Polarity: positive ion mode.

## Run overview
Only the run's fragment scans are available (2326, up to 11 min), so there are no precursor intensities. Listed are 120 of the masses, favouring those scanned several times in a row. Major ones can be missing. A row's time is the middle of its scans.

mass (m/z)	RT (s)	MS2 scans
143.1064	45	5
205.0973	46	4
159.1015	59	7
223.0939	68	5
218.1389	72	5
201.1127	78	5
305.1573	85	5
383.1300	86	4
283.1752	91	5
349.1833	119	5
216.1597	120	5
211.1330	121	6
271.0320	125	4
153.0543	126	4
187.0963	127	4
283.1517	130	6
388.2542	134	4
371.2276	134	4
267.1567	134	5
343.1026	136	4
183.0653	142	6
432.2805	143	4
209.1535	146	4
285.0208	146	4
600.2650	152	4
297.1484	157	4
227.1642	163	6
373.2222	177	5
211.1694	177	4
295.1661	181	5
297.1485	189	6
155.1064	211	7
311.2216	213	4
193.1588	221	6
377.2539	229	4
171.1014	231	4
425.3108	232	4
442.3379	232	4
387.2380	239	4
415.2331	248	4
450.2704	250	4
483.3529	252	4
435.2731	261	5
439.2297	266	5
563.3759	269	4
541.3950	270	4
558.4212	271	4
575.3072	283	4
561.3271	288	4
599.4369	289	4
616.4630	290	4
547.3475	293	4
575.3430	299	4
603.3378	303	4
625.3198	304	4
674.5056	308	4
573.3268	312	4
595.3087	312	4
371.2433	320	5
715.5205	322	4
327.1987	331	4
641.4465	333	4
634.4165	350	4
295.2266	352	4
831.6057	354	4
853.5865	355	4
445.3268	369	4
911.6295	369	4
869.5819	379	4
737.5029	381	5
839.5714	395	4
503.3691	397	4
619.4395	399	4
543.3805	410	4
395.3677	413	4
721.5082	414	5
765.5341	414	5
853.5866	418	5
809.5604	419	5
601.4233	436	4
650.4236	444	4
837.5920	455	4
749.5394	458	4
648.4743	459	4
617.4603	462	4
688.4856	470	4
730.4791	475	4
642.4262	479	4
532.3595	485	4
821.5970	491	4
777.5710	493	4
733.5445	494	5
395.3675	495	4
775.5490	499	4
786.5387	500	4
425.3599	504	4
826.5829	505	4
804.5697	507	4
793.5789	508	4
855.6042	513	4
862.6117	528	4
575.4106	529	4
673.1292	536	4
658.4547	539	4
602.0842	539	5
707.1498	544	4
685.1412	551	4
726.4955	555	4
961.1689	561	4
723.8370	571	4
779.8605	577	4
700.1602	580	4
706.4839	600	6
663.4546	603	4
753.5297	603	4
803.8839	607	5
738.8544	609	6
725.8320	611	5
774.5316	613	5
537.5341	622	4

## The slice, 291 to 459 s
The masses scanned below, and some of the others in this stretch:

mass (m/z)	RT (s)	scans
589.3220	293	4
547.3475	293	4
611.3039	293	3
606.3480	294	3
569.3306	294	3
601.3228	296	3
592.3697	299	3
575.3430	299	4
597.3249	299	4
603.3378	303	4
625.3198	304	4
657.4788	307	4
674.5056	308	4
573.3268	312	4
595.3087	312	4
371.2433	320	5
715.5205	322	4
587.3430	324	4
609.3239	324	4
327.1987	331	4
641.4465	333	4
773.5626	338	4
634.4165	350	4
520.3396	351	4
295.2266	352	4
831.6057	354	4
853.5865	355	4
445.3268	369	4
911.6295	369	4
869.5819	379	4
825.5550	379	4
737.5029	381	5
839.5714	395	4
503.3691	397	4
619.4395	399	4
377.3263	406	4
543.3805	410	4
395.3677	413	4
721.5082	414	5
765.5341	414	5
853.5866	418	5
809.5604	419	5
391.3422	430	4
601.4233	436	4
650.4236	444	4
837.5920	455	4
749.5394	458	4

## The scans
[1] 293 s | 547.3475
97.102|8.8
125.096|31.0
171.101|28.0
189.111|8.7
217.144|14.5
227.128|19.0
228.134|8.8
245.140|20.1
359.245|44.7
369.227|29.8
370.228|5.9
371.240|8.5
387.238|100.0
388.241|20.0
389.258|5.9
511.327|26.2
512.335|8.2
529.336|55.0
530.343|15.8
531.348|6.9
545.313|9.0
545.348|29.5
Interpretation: Ion formula probably C28H51O10+.
Peaks:
530.343 C28H50O9+•
529.336 C28H49O9+
511.327 C28H47O8+
387.238 C20H35O7+
371.240 C20H35O6+
369.227 C20H33O6+
227.128 C12H19O4+
189.111 C9H17O4+
171.101 C9H15O3+
125.096 C8H13O+
97.102 C7H13+

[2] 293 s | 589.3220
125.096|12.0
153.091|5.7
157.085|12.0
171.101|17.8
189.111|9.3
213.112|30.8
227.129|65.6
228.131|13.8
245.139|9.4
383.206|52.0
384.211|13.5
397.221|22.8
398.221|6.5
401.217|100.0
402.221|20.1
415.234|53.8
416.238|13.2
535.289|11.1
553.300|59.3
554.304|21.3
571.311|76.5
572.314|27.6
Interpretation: Ion formula probably C29H49O12+.
Peaks:
571.311 C29H47O11+
553.300 C29H45O10+
535.289 C29H43O9+
401.217 C20H33O8+
397.221 C21H33O7+
383.206 C20H31O7+
213.112 C11H17O4+
189.111 C9H17O4+
171.101 C9H15O3+
157.085 C8H13O3+
153.091 C9H13O2+
125.096 C8H13O+

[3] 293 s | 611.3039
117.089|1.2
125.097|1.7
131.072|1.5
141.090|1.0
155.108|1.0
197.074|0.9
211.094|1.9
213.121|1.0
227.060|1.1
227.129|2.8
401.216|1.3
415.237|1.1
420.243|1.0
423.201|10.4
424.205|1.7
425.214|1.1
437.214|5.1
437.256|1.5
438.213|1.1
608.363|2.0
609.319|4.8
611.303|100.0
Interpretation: The ion is C29H48NaO12+. A better scan would help confirm this.

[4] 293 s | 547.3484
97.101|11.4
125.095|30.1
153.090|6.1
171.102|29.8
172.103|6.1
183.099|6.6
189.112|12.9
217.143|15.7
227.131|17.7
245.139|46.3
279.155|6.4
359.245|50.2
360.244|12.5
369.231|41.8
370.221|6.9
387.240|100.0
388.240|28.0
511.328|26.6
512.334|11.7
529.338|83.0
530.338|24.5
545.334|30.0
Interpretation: The ion is C28H51O10+. A better scan would help confirm this.

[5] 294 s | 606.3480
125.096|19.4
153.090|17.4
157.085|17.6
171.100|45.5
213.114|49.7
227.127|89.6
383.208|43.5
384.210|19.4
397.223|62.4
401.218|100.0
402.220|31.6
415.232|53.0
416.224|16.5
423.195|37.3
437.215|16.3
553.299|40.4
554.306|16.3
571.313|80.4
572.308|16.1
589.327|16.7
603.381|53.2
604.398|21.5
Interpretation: The ion is C29H52NO12+.

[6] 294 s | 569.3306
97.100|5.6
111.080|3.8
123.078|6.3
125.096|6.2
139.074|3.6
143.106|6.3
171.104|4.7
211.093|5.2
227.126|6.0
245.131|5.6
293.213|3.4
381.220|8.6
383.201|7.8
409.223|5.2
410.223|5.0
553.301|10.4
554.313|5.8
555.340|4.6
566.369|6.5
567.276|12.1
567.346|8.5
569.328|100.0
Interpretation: Ion formula probably C30H49O10+. A better scan would help confirm this.

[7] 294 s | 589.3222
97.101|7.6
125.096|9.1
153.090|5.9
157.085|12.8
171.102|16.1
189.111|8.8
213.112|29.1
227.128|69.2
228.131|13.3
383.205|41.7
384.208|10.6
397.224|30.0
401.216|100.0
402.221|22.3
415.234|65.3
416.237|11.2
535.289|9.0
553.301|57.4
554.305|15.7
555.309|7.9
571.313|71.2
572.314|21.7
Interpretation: Ion formula probably C29H49O12+.
Peaks:
553.301 C29H45O10+
535.289 C29H43O9+
401.216 C20H33O8+
383.205 C20H31O7+
227.128 C12H19O4+
213.112 C11H17O4+
171.102 C9H15O3+
157.085 C8H13O3+
153.090 C9H13O2+
125.096 C8H13O+
97.101 C7H13+

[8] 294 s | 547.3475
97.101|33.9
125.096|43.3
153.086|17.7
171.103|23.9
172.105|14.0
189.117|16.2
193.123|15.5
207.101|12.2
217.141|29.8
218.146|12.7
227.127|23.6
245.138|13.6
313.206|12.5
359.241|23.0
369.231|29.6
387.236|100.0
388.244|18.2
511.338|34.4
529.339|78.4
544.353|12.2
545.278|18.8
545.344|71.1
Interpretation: Low-mass fragments fit 125.096 C8H13O+, 97.101 C7H13+.

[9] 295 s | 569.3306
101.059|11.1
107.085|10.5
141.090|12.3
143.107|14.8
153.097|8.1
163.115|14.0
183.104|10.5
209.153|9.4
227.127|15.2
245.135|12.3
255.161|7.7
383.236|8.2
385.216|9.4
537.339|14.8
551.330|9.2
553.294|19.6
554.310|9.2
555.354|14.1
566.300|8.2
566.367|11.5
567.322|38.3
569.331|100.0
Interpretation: Ion formula probably C30H49O10+. A better scan would help confirm this.

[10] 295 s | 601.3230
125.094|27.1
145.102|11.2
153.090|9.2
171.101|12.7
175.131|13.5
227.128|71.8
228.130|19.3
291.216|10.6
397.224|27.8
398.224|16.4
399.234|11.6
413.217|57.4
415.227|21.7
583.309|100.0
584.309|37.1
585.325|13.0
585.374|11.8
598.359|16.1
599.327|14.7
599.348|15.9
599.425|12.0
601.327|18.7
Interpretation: Ion formula probably C30H49O12+. A better scan would help confirm this.
Peaks:
601.327 precursor
583.309 C30H47O11+
413.217 C21H33O8+
291.216 C15H31O5+
227.128 C12H19O4+
175.131 C9H19O3+
171.101 C9H15O3+
153.090 C9H13O2+

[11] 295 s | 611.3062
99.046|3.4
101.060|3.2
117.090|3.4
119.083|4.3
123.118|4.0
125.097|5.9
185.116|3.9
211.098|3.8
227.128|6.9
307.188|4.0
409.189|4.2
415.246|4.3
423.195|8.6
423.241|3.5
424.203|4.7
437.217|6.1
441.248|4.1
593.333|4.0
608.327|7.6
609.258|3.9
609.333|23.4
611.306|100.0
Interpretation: Low-mass fragments fit 101.060 C5H9O2+.

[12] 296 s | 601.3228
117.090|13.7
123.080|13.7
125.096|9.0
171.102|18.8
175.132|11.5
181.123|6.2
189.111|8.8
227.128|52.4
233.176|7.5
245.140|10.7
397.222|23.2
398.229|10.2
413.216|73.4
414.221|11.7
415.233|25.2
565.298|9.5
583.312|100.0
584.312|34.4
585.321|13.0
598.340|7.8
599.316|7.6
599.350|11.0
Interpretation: Ion formula probably C30H49O12+. A better scan would help confirm this.
Peaks:
583.312 C30H47O11+
565.298 C30H45O10+
415.233 C21H35O8+
413.216 C21H33O8+
398.229 C21H34O7+•
397.222 C21H33O7+
227.128 C12H19O4+
189.111 C9H17O4+
175.132 C9H19O3+
171.102 C9H15O3+
125.096 C8H13O+
123.080 C8H11O+

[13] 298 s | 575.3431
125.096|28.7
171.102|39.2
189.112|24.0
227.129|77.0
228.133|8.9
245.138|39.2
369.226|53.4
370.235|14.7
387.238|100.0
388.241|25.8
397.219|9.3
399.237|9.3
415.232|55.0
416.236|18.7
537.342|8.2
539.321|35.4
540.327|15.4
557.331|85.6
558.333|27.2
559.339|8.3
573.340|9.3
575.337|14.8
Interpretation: Ion formula probably C29H51O11+.
Peaks:
575.337 precursor
557.331 C29H49O10+
539.321 C29H47O9+
415.232 C21H35O8+
399.237 C21H35O7+
387.238 C20H35O7+
370.235 C20H34O6+•
369.226 C20H33O6+
245.138 C12H21O5+
189.112 C9H17O4+
125.096 C8H13O+

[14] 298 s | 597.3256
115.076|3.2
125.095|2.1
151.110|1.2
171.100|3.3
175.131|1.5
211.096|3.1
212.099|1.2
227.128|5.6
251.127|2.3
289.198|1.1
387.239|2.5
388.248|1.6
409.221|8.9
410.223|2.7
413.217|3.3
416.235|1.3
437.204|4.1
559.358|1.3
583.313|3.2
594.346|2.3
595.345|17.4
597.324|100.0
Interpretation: The ion is C29H50NaO11+. Another ion of the same compound would help confirm this.

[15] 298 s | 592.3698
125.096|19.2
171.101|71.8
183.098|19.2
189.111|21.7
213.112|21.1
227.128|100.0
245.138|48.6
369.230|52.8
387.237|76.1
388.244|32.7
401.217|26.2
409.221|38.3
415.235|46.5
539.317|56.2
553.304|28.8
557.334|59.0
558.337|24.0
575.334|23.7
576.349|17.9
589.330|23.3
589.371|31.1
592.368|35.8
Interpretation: The ion is C29H54NO11+. A better scan would help confirm this.

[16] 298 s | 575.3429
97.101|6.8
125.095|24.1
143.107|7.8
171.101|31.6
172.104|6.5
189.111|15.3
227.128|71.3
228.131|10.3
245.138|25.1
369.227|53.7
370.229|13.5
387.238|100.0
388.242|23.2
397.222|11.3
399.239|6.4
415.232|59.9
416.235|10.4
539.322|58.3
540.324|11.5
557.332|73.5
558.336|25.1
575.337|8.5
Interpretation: Ion formula probably C29H51O11+.
Peaks:
575.337 precursor
557.332 C29H49O10+
539.322 C29H47O9+
415.232 C21H35O8+
397.222 C21H33O7+
387.238 C20H35O7+
369.227 C20H33O6+
245.138 C12H21O5+
227.128 C12H19O4+
189.111 C9H17O4+
171.101 C9H15O3+
143.107 C8H15O2+
125.095 C8H13O+
97.101 C7H13+

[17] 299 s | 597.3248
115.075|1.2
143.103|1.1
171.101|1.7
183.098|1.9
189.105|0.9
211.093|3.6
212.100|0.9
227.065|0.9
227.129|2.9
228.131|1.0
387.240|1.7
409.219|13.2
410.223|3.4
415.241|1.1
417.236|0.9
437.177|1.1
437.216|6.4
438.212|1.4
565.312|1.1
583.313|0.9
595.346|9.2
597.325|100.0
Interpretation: The ion is C29H50NaO11+. Another ion of the same compound would help confirm this.

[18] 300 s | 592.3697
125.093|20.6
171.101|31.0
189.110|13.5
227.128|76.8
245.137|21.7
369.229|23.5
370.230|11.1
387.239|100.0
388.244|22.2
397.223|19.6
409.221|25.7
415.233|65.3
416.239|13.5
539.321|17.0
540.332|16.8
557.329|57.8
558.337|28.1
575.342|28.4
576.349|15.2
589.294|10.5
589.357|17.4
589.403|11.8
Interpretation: The ion is C29H54NO11+.
Peaks:
576.349 C29H52O11+•
575.342 C29H51O11+
558.337 C29H50O10+•
557.329 C29H49O10+
539.321 C29H47O9+
415.233 C21H35O8+
245.137 C12H21O5+
227.128 C12H19O4+
171.101 C9H15O3+

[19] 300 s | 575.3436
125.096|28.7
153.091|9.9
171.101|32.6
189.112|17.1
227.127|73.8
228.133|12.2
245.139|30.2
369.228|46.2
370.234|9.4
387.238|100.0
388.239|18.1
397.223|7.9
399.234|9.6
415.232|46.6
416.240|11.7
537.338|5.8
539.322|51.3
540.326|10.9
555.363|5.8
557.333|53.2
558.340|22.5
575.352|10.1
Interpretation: Ion formula probably C29H51O11+.
Peaks:
558.340 C29H50O10+•
539.322 C29H47O9+
416.240 C21H36O8+•
415.232 C21H35O8+
387.238 C20H35O7+
369.228 C20H33O6+
227.127 C12H19O4+
189.112 C9H17O4+
171.101 C9H15O3+
153.091 C9H13O2+
125.096 C8H13O+

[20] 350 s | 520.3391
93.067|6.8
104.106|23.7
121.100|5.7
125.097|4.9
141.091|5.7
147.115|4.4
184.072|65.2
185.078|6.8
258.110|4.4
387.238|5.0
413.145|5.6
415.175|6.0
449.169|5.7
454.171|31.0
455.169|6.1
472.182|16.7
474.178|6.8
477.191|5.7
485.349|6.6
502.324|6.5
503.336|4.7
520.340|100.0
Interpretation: Level 3: LPC 18:2 | C26H50NO7P | [M+H]+.
Peaks:
520.340 precursor
258.110 C8H21NO6P+
184.072 C5H15NO4P+
141.091 C8H13O2+
121.100 C9H13+
104.106 C5H14NO+

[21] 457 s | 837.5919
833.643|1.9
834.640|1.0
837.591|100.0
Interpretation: Ion formula probably C42H86NaO14+. Another ion of the same compound would help confirm this.

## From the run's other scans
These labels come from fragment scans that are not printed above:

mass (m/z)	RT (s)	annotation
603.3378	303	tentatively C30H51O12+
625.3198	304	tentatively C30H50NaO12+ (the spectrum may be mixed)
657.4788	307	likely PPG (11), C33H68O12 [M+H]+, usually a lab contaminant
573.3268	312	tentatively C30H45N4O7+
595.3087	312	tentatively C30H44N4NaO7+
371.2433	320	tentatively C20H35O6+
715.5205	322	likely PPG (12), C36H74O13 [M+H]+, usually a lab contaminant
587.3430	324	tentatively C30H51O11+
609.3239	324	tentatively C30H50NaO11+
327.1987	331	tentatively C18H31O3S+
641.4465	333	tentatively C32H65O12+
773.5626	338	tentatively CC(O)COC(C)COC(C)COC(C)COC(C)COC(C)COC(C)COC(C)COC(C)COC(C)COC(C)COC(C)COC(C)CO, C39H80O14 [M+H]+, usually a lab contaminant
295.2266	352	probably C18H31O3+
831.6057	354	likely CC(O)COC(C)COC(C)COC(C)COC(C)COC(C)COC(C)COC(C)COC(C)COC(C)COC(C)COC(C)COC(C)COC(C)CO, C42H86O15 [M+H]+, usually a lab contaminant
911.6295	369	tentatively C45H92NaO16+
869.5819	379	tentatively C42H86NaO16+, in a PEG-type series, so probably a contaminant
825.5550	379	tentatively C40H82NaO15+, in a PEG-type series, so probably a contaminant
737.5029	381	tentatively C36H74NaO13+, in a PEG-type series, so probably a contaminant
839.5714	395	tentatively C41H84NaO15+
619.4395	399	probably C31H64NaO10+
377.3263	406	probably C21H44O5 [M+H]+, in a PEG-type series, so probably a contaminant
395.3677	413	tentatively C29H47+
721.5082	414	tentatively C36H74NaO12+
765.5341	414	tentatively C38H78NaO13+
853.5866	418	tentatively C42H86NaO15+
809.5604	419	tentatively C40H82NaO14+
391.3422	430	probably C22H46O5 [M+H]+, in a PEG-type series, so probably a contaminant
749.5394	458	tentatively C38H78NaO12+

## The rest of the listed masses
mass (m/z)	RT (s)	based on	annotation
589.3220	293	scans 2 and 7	tentatively C29H49O12+
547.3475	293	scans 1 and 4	tentatively C28H51O10+
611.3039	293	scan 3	probably C29H48NaO12+
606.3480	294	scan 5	probably C29H52NO12+
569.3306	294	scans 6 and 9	tentatively C30H49O10+
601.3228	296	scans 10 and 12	tentatively C30H49O12+
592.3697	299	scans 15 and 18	probably C29H54NO11+
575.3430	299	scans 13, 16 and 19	tentatively C29H51O11+
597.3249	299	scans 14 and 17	probably C29H50NaO11+
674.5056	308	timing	probably [M+NH4]+ of the molecule that gives 657.4788 (likely PPG (11)), usually a lab contaminant
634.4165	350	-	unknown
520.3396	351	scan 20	LPC 18:2, C26H50NO7P [M+H]+
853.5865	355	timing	probably [M+Na]+ of the molecule that gives 831.6057 (C42H86O15), usually a lab contaminant
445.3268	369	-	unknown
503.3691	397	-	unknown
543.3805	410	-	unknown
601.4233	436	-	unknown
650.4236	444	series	probably a PEG-type polymer or detergent, one of a series with steps of C2H4O
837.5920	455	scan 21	tentatively C42H86NaO14+

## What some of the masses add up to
- At 307 s, 2 masses probably come from one molecule, likely PPG (11) (C33H68O12), usually a lab contaminant: 657.4788 [M+H]+ and 674.5056 [M+NH4]+.
- At 354 s, 2 masses probably come from one molecule, likely CC(O)COC(C)COC(C)COC(C)COC(C)COC(C)COC(C)COC(C)COC(C)COC(C)COC(C)COC(C)COC(C)COC(C)CO (C42H86O15), usually a lab contaminant: 831.6057 [M+H]+ and 853.5865 [M+Na]+.